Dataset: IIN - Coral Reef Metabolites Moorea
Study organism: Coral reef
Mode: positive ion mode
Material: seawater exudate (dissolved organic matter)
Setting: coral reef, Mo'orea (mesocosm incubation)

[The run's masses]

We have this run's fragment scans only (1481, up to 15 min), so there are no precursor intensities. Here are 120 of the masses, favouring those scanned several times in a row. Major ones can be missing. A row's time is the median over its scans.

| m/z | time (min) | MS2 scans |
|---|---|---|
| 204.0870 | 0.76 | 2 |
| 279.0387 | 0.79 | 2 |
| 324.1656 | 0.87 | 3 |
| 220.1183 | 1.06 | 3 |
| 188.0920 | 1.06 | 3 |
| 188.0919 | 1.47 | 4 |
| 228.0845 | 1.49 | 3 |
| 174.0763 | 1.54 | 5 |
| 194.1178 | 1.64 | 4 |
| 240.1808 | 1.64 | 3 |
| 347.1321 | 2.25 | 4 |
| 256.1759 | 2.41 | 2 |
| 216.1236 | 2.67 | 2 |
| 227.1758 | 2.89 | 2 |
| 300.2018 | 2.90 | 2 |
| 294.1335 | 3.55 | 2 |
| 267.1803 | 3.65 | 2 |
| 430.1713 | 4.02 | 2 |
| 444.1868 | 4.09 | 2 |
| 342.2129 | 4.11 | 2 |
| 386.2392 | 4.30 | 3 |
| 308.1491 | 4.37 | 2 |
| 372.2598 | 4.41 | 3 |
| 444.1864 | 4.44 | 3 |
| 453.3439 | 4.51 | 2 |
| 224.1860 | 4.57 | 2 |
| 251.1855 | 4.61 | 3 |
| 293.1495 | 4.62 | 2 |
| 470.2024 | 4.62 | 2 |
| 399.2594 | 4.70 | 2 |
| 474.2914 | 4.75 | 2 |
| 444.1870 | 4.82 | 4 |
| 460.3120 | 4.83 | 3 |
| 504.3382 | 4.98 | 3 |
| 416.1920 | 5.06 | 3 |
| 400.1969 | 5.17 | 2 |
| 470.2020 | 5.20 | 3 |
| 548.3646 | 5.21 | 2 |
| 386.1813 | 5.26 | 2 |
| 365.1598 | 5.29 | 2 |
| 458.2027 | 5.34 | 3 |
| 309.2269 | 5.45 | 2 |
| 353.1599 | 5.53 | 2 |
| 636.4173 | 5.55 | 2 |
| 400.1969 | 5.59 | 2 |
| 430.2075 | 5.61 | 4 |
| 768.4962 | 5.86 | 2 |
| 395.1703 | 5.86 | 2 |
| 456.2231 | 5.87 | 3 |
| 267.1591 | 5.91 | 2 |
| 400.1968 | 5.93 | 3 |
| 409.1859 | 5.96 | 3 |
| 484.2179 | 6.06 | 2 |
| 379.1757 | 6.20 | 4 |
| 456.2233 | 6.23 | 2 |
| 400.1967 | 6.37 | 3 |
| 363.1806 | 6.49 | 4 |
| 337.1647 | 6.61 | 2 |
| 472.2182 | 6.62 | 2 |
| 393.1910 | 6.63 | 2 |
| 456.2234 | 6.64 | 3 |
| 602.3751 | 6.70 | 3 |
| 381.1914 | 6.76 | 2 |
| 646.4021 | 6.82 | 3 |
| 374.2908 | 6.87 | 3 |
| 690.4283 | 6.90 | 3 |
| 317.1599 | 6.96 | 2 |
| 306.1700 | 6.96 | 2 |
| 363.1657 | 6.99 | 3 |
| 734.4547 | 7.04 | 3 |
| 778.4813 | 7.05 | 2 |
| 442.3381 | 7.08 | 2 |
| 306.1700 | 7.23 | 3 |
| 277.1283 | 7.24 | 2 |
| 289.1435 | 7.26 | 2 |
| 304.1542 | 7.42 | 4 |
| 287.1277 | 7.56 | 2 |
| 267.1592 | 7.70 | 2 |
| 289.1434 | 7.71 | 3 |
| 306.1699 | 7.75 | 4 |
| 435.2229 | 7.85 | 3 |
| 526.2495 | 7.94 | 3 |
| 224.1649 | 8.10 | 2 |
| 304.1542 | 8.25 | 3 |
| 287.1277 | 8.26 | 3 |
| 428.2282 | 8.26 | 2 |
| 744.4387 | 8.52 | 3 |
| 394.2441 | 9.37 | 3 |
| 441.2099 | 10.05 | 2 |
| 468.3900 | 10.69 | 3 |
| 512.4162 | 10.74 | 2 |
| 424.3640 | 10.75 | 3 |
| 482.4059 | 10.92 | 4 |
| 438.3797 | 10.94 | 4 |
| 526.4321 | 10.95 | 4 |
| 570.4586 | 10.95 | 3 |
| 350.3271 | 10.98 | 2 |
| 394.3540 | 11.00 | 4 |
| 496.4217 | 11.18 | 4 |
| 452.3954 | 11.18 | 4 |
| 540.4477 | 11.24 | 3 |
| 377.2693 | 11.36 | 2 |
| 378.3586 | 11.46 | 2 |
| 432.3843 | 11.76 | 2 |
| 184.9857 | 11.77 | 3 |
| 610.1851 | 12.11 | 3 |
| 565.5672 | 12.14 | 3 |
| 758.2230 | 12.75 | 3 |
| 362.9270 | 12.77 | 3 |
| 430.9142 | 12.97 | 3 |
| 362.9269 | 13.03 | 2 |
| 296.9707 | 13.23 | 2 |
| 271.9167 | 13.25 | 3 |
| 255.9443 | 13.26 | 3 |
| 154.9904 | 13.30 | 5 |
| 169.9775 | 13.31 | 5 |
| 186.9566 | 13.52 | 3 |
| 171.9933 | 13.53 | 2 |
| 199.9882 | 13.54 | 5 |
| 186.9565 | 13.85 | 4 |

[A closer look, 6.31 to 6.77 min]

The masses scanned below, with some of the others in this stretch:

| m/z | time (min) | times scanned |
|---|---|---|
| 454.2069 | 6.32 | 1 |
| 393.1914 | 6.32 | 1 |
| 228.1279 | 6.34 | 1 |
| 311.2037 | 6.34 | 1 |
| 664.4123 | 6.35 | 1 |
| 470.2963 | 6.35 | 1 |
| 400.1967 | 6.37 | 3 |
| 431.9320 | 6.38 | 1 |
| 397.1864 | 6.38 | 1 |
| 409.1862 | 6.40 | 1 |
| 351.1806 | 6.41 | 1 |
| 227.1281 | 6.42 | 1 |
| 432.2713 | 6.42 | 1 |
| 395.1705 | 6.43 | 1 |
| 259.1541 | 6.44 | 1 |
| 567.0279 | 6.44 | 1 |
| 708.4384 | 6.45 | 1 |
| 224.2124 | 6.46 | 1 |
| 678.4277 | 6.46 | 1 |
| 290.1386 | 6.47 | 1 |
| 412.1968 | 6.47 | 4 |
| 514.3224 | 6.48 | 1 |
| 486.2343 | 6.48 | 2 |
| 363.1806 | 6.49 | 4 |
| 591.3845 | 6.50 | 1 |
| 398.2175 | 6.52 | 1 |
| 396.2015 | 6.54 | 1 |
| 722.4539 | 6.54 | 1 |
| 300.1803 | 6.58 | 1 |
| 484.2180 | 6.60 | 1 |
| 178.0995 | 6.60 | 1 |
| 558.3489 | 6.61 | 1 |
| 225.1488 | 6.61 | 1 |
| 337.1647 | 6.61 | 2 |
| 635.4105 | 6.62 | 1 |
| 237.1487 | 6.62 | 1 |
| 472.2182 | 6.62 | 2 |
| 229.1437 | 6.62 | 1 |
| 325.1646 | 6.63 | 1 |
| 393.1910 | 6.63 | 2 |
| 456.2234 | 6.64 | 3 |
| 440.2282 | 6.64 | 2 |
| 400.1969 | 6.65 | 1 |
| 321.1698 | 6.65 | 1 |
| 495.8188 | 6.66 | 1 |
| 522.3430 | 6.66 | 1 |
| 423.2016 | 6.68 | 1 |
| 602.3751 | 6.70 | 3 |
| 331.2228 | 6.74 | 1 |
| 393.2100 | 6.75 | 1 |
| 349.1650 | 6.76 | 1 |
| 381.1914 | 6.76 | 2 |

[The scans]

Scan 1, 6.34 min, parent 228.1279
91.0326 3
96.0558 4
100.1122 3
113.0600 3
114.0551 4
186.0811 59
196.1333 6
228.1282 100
[M+H]+ of C9H17N5S. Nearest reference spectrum Ametryn, CCNc1nc(NC(C)C)nc(SC)n1; the fit is partial, so an isomer is as likely.
Fragment ions:
228.1282: C9H18N5S+ (precursor)
186.0811: C6H12N5S+ (C3H6 lost)
96.0558: C4H6N3+
91.0326: C2H7N2S+

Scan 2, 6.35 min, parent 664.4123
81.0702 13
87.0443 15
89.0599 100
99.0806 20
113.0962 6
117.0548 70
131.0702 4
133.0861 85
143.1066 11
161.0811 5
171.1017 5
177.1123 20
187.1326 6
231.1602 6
Ion C29H62NO15+, likely [M+NH4]+ of C29H58O15; structure open. (p = 0.91).
Fragment ions:
231.1602: C12H23O4+
187.1326: C10H19O3+
177.1123: C8H17O4+
171.1017: C9H15O3+
161.0811: C7H13O4+
143.1066: C8H15O2+
133.0861: C6H13O3+
131.0702: C6H11O3+
117.0548: C5H9O3+
113.0962: C7H13O+
99.0806: C6H11O+
89.0599: C4H9O2+
87.0443: C4H7O2+
81.0702: C6H9+

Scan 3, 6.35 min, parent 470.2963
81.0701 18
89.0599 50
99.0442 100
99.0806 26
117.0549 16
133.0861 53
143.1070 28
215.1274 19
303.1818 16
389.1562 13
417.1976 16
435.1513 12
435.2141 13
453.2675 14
Ion C21H44NO10+, likely [M+NH4]+ of C21H40O10; structure open. (p = 0.87).
Fragment ions:
215.1274: C11H19O4+
143.1070: C8H15O2+
133.0861: C6H13O3+
117.0549: C5H9O3+
99.0806: C6H11O+
99.0442: C5H7O2+
89.0599: C4H9O2+
81.0701: C6H9+

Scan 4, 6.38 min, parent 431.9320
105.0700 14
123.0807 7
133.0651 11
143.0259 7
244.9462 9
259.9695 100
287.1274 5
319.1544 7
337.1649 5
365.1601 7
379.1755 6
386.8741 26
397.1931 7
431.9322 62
Mass differences fit C2H7N to 386.8741. By mass alone: 123.0807 C8H11O+, 105.0700 C8H9+. No formula scored well. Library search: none.

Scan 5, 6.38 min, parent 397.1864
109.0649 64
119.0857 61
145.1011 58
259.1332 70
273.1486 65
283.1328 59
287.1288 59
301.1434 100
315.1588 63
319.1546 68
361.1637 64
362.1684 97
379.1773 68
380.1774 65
Reads as calcium adduct ion (CaC17H31N3O5+). (p = 0.57)

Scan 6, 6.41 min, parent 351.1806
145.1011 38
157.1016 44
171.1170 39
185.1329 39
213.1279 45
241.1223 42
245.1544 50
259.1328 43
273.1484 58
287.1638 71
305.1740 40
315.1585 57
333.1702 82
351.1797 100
Ion C19H27O6+, likely [M+H]+ of C19H26O6; structure open. (p = 0.93).
Fragment ions:
351.1797: C19H27O6+ (precursor)
333.1702: C19H25O5+ (H2O lost)
315.1585: C19H23O4+ (2 H2O lost)
305.1740: C18H25O4+ (CH2O2 lost)
287.1638: C18H23O3+ (CH2O2 + H2O lost)
273.1484: C17H21O3+ (C2H6O3 lost)
259.1328: C16H19O3+ (C3H8O3 lost)
245.1544: C16H21O2+
241.1223: C16H17O2+
213.1279: C15H17O+
185.1329: C14H17+
171.1170: C13H15+
157.1016: C12H13+
145.1011: C11H13+

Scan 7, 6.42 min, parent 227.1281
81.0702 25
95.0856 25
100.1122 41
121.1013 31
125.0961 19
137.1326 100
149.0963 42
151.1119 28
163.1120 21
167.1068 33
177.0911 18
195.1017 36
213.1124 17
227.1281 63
Ion C12H19O4+, likely [M+H]+ of C12H18O4; structure open. (p = 0.89).
Fragment ions:
227.1281: C12H19O4+ (precursor)
213.1124: C11H17O4+ (CH2 lost)
195.1017: C11H15O3+ (CH4O lost)
177.0911: C11H13O2+
167.1068: C10H15O2+ (C2H4O2 lost)
163.1120: C11H15O+ (CH2O2 + H2O lost)
151.1119: C10H15O+ (C2H4O3 lost)
149.0963: C10H13O+ (C2H6O3 lost)
137.1326: C10H17+ (C2H2O4 lost)
125.0961: C8H13O+
121.1013: C9H13+
95.0856: C7H11+
81.0702: C6H9+

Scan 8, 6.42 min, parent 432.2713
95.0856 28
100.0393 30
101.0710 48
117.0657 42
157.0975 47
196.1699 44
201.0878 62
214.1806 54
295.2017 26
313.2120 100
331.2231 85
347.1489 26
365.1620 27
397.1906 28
Composition C20H38N3O7+; not identified further. (p = 0.91).
Fragment ions:
331.2231: C16H31N2O5+
313.2120: C16H29N2O4+
295.2017: C16H27N2O3+
214.1806: C12H24NO2+
201.0878: C8H13N2O4+
196.1699: C12H22NO+
157.0975: C7H13N2O2+
117.0657: C4H9N2O2+
101.0710: C4H9N2O+
100.0393: C4H6NO2+
95.0856: C7H11+

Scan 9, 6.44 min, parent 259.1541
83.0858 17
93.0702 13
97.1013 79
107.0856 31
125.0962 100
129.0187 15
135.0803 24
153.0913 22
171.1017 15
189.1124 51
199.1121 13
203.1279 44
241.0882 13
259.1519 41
Composition C13H23O5+; not identified further. (p = 1.00).
Fragment ions:
259.1519: C13H23O5+ (precursor)
203.1279: C10H19O4+ (C3H4O lost)
189.1124: C9H17O4+ (C4H6O lost)
171.1017: C9H15O3+ (C4H8O2 lost)
153.0913: C9H13O2+
135.0803: C9H11O+
129.0187: C5H5O4+
125.0962: C8H13O+
107.0856: C8H11+
97.1013: C7H13+
93.0702: C7H9+
83.0858: C6H11+

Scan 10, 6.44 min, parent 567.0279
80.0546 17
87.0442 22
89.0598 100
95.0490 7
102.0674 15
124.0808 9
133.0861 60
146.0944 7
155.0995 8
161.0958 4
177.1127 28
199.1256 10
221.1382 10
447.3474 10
By mass alone: 133.0861 C6H13O3+, 89.0598 C4H9O2+, 87.0442 C4H7O2+. Commonly read as 133.0861 (polyethylene glycol unit), 89.0598 (polyethylene glycol unit), though other structures fit. No formula scored well. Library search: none.

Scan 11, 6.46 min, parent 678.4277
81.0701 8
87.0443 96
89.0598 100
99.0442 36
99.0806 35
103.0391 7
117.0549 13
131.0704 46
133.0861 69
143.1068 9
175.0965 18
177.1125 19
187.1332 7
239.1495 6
Ion C30H64NO15+, likely [M+NH4]+ of C30H60O15; structure open. (p = 0.98).
Fragment ions:
239.1495: C10H23O6+
187.1332: C10H19O3+
177.1125: C8H17O4+
175.0965: C8H15O4+
143.1068: C8H15O2+
133.0861: C6H13O3+
131.0704: C6H11O3+
117.0549: C5H9O3+
103.0391: C4H7O3+
99.0806: C6H11O+
99.0442: C5H7O2+
89.0598: C4H9O2+
87.0443: C4H7O2+
81.0701: C6H9+

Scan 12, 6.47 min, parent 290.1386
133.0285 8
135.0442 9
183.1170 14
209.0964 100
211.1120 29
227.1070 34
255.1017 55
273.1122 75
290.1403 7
Ion C16H20NO4+, likely [M+NH4]+ of C16H16O4; structure open. (p = 0.90).
Fragment ions:
290.1403: C16H20NO4+ (precursor)
273.1122: C16H17O4+ (NH3 lost)
255.1017: C16H15O3+ (H2O + NH3 lost)
227.1070: C15H15O2+ (CH5NO2 lost)
211.1120: C15H15O+ (CH5NO3 lost)
209.0964: C15H13O+
183.1170: C14H15+
135.0442: C8H7O2+
133.0285: C8H5O2+

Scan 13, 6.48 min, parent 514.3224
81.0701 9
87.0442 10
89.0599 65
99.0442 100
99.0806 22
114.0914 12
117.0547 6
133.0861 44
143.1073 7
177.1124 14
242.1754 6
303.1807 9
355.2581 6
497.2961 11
Ion C23H48NO11+, likely [M+NH4]+ of C23H44O11; structure open. (p = 0.94).
Fragment ions:
497.2961: C23H45O11+ (NH3 lost)
242.1754: C13H24NO3+
177.1124: C8H17O4+
143.1073: C8H15O2+
133.0861: C6H13O3+
117.0547: C5H9O3+
99.0806: C6H11O+
99.0442: C5H7O2+
89.0599: C4H9O2+
87.0442: C4H7O2+
81.0701: C6H9+

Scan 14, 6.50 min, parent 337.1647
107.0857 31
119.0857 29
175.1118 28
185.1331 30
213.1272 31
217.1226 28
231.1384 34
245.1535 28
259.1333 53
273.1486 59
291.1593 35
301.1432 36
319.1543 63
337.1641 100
Composition C18H25O6+; not identified further. (p = 1.00).
Fragment ions:
337.1641: C18H25O6+ (precursor)
319.1543: C18H23O5+ (H2O lost)
301.1432: C18H21O4+ (2 H2O lost)
291.1593: C17H23O4+ (CH2O2 lost)
273.1486: C17H21O3+ (CH2O2 + H2O lost)
259.1333: C16H19O3+ (C2H6O3 lost)
245.1535: C16H21O2+ (C2H4O4 lost)
231.1384: C15H19O2+
217.1226: C14H17O2+
213.1272: C15H17O+
185.1331: C14H17+
175.1118: C12H15O+
119.0857: C9H11+
107.0857: C8H11+

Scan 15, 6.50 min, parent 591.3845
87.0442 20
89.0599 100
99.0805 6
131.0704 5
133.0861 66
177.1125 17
By mass alone: 133.0861 C6H13O3+, 131.0704 C6H11O3+, 99.0805 C6H11O+, 89.0599 C4H9O2+, 87.0442 C4H7O2+. Commonly read as 133.0861 (polyethylene glycol unit), 89.0599 (polyethylene glycol unit), though other structures fit. Formula candidates: C29H55N2O10+, score 0.20. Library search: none.

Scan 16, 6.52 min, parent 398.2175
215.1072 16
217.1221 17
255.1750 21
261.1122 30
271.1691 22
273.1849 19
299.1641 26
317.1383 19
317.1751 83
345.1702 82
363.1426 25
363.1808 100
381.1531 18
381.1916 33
Ion C20H32NO7+, likely [M+NH4]+ of C20H28O7; structure open. (p = 0.99).
Fragment ions:
381.1916: C20H29O7+ (NH3 lost)
363.1808: C20H27O6+ (H2O + NH3 lost)
345.1702: C20H25O5+ (2 H2O + NH3 lost)
317.1751: C19H25O4+
317.1383: C18H21O5+
299.1641: C19H23O3+
273.1849: C18H25O2+
271.1691: C18H23O2+
255.1750: C18H23O+
217.1221: C14H17O2+
215.1072: C14H15O2+

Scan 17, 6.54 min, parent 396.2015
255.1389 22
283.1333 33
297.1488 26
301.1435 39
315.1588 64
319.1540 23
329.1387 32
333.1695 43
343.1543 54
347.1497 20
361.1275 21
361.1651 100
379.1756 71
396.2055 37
Composition C20H30NO7+; not identified further. (p = 1.00).
Fragment ions:
396.2055: C20H30NO7+ (precursor)
379.1756: C20H27O7+ (NH3 lost)
361.1651: C20H25O6+ (H2O + NH3 lost)
347.1497: C19H23O6+
343.1543: C20H23O5+ (2 H2O + NH3 lost)
333.1695: C19H25O5+ (CH5NO2 lost)
329.1387: C19H21O5+
319.1540: C18H23O5+ (C2H7NO2 lost)
315.1588: C19H23O4+
301.1435: C18H21O4+
297.1488: C19H21O3+
283.1333: C18H19O3+
255.1389: C17H19O2+

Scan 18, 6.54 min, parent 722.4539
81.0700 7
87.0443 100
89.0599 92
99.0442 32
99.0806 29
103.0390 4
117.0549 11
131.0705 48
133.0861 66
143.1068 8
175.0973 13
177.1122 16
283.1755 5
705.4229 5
Ion C32H68NO16+, likely [M+NH4]+ of C32H64O16; structure open. (p = 0.98).
Fragment ions:
283.1755: C12H27O7+
177.1122: C8H17O4+
175.0973: C8H15O4+
143.1068: C8H15O2+
133.0861: C6H13O3+
131.0705: C6H11O3+
117.0549: C5H9O3+
103.0390: C4H7O3+
99.0806: C6H11O+
99.0442: C5H7O2+
89.0599: C4H9O2+
87.0443: C4H7O2+
81.0700: C6H9+

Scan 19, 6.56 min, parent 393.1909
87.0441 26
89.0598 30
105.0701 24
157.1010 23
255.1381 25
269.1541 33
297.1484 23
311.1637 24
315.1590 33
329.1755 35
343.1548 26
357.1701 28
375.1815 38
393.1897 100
Composition C21H29O7+; not identified further. (p = 0.99).
Fragment ions:
393.1897: C21H29O7+ (precursor)
375.1815: C21H27O6+ (H2O lost)
357.1701: C21H25O5+ (2 H2O lost)
343.1548: C20H23O5+
329.1755: C20H25O4+ (CH2O2 + H2O lost)
315.1590: C19H23O4+ (C2H6O3 lost)
311.1637: C20H23O3+
297.1484: C19H21O3+
269.1541: C18H21O2+
255.1381: C17H19O2+
157.1010: C12H13+
105.0701: C8H9+
89.0598: C4H9O2+
87.0441: C4H7O2+

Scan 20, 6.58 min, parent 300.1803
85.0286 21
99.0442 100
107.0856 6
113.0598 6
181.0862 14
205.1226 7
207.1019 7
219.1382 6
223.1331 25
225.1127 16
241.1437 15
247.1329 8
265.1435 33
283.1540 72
Ion C15H26NO5+, likely [M+NH4]+ of C15H22O5; structure open. (p = 0.94).
Fragment ions:
283.1540: C15H23O5+ (NH3 lost)
265.1435: C15H21O4+ (H2O + NH3 lost)
247.1329: C15H19O3+ (2 H2O + NH3 lost)
241.1437: C13H21O4+ (C2H5NO lost)
225.1127: C12H17O4+ (C3H9NO lost)
223.1331: C13H19O3+ (C2H7NO2 lost)
219.1382: C14H19O2+
207.1019: C12H15O3+
205.1226: C13H17O2+
181.0862: C10H13O3+
113.0598: C6H9O2+
107.0856: C8H11+
99.0442: C5H7O2+
85.0286: C4H5O2+

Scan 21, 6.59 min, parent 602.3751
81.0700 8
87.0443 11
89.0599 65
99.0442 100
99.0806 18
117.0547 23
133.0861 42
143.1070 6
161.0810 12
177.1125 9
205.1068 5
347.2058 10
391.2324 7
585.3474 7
Ion C27H56NO13+, likely [M+NH4]+ of C27H52O13; structure open. (p = 0.98).
Fragment ions:
585.3474: C27H53O13+ (NH3 lost)
205.1068: C9H17O5+
177.1125: C8H17O4+
161.0810: C7H13O4+
143.1070: C8H15O2+
133.0861: C6H13O3+
117.0547: C5H9O3+
99.0806: C6H11O+
99.0442: C5H7O2+
89.0599: C4H9O2+
87.0443: C4H7O2+
81.0700: C6H9+

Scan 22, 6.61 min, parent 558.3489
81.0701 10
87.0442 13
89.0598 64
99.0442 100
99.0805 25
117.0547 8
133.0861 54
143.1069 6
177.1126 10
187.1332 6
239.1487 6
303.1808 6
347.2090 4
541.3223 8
Ion C25H52NO12+, likely [M+NH4]+ of C25H48O12; structure open. (p = 0.98).
Fragment ions:
541.3223: C25H49O12+ (NH3 lost)
303.1808: C15H27O6+
239.1487: C10H23O6+
187.1332: C10H19O3+
177.1126: C8H17O4+
143.1069: C8H15O2+
133.0861: C6H13O3+
117.0547: C5H9O3+
99.0805: C6H11O+
99.0442: C5H7O2+
89.0598: C4H9O2+
87.0442: C4H7O2+
81.0701: C6H9+

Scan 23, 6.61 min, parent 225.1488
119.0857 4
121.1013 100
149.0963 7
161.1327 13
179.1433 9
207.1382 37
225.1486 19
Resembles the [M+H]+ spectrum of 2-Methyl-3-methoxy-4-phenylbutyric acid (COC(Cc1ccccc1)C(C)C(=O)O, m/z 209.1172); the precursor differs by +CH4. Likely C13H20O3, observed as [M+H]+. The scaffold is a hypothesis.
Fragment ions:
225.1486: C13H21O3+ (precursor)
207.1382: C13H19O2+ (H2O lost)
179.1433: C12H19O+ (CH2O2 lost)
161.1327: C12H17+ (CH2O2 + H2O lost)
149.0963: C10H13O+ (C3H8O2 lost)
121.1013: C9H13+
119.0857: C9H11+

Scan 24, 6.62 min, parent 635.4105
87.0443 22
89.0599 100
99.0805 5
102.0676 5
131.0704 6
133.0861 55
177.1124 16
By mass alone: 133.0861 C6H13O3+, 131.0704 C6H11O3+, 89.0599 C4H9O2+, 87.0443 C4H7O2+. Commonly read as 133.0861 (polyethylene glycol unit), 89.0599 (polyethylene glycol unit), though other structures fit. Formula candidates: C31H59N2O11+, score 0.14. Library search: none.

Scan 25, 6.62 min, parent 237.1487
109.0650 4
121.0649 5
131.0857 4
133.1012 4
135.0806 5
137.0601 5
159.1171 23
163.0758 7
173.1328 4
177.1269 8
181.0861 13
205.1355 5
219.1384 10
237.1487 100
Ion C14H21O3+, likely [M+H]+ of C14H20O3; structure open. (p = 0.90).
Fragment ions:
237.1487: C14H21O3+ (precursor)
219.1384: C14H19O2+ (H2O lost)
181.0861: C10H13O3+ (C4H8 lost)
177.1269: C12H17O+ (C2H4O2 lost)
173.1328: C13H17+ (CH2O2 + H2O lost)
163.0758: C10H11O2+ (C4H10O lost)
159.1171: C12H15+ (C2H6O3 lost)
137.0601: C8H9O2+
135.0806: C9H11O+
133.1012: C10H13+
131.0857: C10H11+
121.0649: C8H9O+
109.0650: C7H9O+

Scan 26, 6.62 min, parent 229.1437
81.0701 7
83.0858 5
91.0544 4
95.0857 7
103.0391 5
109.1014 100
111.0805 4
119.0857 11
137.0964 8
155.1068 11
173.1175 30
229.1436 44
Ion C12H21O4+, likely [M+H]+ of C12H20O4; structure open. (p = 0.92).
Fragment ions:
229.1436: C12H21O4+ (precursor)
173.1175: C9H17O3+ (C3H4O lost)
155.1068: C9H15O2+ (C3H6O2 lost)
137.0964: C9H13O+ (C3H8O3 lost)
119.0857: C9H11+
111.0805: C7H11O+
109.1014: C8H13+
103.0391: C4H7O3+
95.0857: C7H11+
91.0544: C7H7+
83.0858: C6H11+
81.0701: C6H9+

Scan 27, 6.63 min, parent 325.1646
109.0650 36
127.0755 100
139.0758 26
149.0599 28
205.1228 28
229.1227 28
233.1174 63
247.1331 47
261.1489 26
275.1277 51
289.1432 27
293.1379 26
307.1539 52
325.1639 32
Ion C17H25O6+, likely [M+H]+ of C17H24O6; structure open. (p = 0.86).
Fragment ions:
325.1639: C17H25O6+ (precursor)
307.1539: C17H23O5+ (H2O lost)
293.1379: C16H21O5+ (CH4O lost)
289.1432: C17H21O4+ (2 H2O lost)
275.1277: C16H19O4+
261.1489: C16H21O3+ (CH2O2 + H2O lost)
247.1331: C15H19O3+ (C2H6O3 lost)
233.1174: C14H17O3+ (C3H8O3 lost)
229.1227: C15H17O2+
205.1228: C13H17O2+
149.0599: C9H9O2+
139.0758: C8H11O2+
127.0755: C7H11O2+
109.0650: C7H9O+

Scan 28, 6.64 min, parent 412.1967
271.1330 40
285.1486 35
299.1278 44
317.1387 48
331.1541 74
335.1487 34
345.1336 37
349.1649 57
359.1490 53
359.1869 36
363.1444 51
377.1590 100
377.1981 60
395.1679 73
Ion C20H30NO8+, likely [M+NH4]+ of C20H26O8; structure open. (p = 0.97).
Fragment ions:
377.1590: C20H25O7+ (H2O + NH3 lost)
363.1444: C19H23O7+
359.1490: C20H23O6+ (2 H2O + NH3 lost)
349.1649: C19H25O6+ (CH5NO2 lost)
345.1336: C19H21O6+
335.1487: C18H23O6+ (C2H7NO2 lost)
331.1541: C19H23O5+
317.1387: C18H21O5+
299.1278: C18H19O4+
285.1486: C18H21O3+
271.1330: C17H19O3+

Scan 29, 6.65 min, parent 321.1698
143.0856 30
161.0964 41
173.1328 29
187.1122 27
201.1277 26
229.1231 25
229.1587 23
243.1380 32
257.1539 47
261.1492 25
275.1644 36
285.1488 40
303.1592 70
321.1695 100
Composition C18H25O5+; not identified further. (p = 1.00).
Fragment ions:
321.1695: C18H25O5+ (precursor)
303.1592: C18H23O4+ (H2O lost)
285.1488: C18H21O3+ (2 H2O lost)
275.1644: C17H23O3+ (CH2O2 lost)
261.1492: C16H21O3+ (C2H4O2 lost)
257.1539: C17H21O2+ (CH2O2 + H2O lost)
243.1380: C16H19O2+ (C2H6O3 lost)
229.1587: C16H21O+ (C2H4O4 lost)
229.1231: C15H17O2+ (C3H8O3 lost)
201.1277: C14H17O+
187.1122: C13H15O+
173.1328: C13H17+
161.0964: C11H13O+
143.0856: C11H11+

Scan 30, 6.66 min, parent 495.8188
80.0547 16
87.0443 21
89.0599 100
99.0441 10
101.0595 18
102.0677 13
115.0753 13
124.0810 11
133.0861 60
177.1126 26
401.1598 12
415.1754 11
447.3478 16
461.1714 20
By mass alone: 133.0861 C6H13O3+, 115.0753 C6H11O2+, 99.0441 C5H7O2+, 89.0599 C4H9O2+, 87.0443 C4H7O2+. Commonly read as 133.0861 (polyethylene glycol unit), 89.0599 (polyethylene glycol unit), though other structures fit. No formula scored well. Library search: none.

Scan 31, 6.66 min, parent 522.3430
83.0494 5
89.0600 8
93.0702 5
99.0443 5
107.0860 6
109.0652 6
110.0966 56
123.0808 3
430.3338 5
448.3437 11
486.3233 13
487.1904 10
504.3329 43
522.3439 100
Composition C29H48NO7+; not identified further. (p = 1.00).
Fragment ions:
522.3439: C29H48NO7+ (precursor)
504.3329: C29H46NO6+ (H2O lost)
486.3233: C29H44NO5+ (2 H2O lost)
448.3437: C27H46NO4+ (C2H2O3 lost)
430.3338: C27H44NO3+ (C2H4O4 lost)
123.0808: C8H11O+
110.0966: C7H12N+
109.0652: C7H9O+
107.0860: C8H11+
99.0443: C5H7O2+
93.0702: C7H9+
83.0494: C5H7O+

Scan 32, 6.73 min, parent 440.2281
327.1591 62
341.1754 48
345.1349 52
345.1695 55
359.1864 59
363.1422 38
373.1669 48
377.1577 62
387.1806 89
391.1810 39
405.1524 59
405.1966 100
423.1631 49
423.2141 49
Ion C22H34NO8+, likely [M+NH4]+ of C22H30O8; structure open. A better scan would help confirm this. (p = 0.88).
Fragment ions:
387.1806: C22H27O6+ (2 H2O + NH3 lost)
359.1864: C21H27O5+
345.1695: C20H25O5+
345.1349: C19H21O6+
341.1754: C21H25O4+
327.1591: C20H23O4+

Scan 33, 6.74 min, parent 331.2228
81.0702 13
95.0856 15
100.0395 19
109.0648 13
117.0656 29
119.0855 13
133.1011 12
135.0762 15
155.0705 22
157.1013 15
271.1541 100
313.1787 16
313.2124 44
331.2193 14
C16H31N2O5+ fits the precursor's mass; [M+H]+ of C16H30N2O5. Structure not assigned.
Fragment ions:
331.2193: C16H31N2O5+ (precursor)
313.2124: C16H29N2O4+ (H2O lost)
271.1541: C14H23O5+ (C2H8N2 lost)
157.1013: C12H13+
155.0705: C8H11O3+
135.0762: C4H11N2O3+
133.1011: C10H13+
119.0855: C9H11+
117.0656: C4H9N2O2+
109.0648: C7H9O+
100.0395: C4H6NO2+
95.0856: C7H11+
81.0702: C6H9+

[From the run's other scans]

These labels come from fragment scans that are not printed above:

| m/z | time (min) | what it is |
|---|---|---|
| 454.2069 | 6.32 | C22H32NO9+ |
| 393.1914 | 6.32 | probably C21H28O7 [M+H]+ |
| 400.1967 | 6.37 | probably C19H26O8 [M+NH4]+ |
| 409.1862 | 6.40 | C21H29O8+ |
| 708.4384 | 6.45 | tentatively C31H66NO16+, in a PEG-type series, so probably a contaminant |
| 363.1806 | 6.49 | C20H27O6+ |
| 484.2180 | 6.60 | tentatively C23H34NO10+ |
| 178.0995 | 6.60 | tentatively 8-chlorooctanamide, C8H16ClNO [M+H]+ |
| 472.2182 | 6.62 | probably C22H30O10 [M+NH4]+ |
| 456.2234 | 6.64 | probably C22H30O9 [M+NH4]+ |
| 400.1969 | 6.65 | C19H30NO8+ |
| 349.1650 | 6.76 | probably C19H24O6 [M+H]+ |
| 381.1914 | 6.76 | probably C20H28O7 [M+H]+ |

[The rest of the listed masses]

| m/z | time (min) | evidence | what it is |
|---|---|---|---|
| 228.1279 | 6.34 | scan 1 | tentatively Ametryn or an isomer, C9H17N5S [M+H]+ |
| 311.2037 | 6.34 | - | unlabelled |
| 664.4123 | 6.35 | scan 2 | probably C29H58O15 [M+NH4]+, in a PEG-type series, so probably a contaminant |
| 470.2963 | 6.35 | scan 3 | probably C21H40O10 [M+NH4]+, in a PEG-type series, so probably a contaminant |
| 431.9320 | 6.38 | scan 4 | unlabelled |
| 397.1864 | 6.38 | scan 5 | probably a calcium adduct ion |
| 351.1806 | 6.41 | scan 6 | probably C19H26O6 [M+H]+ |
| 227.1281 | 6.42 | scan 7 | probably C12H18O4 [M+H]+ |
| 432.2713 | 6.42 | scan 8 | C20H38N3O7+ |
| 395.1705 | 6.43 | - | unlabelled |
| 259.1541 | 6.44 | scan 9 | C13H23O5+ |
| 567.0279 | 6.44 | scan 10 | unlabelled |
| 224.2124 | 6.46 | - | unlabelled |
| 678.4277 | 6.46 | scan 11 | probably C30H60O15 [M+NH4]+ |
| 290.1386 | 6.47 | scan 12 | probably C16H16O4 [M+NH4]+ |
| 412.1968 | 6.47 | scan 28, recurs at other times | probably C20H26O8 [M+NH4]+ (perhaps background, or a peak's tail) |
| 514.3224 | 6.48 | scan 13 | probably C23H44O11 [M+NH4]+, in a PEG-type series, so probably a contaminant |
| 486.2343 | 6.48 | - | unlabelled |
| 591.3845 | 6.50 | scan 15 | unlabelled |
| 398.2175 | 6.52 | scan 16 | probably C20H28O7 [M+NH4]+ |
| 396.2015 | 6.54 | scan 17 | C20H30NO7+ |
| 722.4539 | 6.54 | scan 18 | probably C32H64O16 [M+NH4]+ |
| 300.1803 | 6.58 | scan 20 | probably C15H22O5 [M+NH4]+ |
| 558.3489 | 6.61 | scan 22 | probably C25H48O12 [M+NH4]+, in a PEG-type series, so probably a contaminant |
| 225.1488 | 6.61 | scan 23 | probably C13H20O3 [M+H]+ |
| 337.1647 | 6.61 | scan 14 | C18H25O6+ |
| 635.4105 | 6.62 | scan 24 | unlabelled |
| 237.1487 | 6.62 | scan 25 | probably C14H20O3 [M+H]+ |
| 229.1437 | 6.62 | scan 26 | probably C12H20O4 [M+H]+ |
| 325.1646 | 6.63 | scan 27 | probably C17H24O6 [M+H]+ |
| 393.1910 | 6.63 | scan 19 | C21H29O7+ |
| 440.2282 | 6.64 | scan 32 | probably C22H30O8 [M+NH4]+ |
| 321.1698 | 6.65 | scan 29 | C18H25O5+ |
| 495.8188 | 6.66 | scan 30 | unlabelled |
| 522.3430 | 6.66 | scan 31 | C29H48NO7+ |
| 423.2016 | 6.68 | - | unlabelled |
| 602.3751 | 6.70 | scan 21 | probably C27H52O13 [M+NH4]+, in a PEG-type series, so probably a contaminant |
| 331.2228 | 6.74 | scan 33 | probably C16H30N2O5 [M+H]+ |
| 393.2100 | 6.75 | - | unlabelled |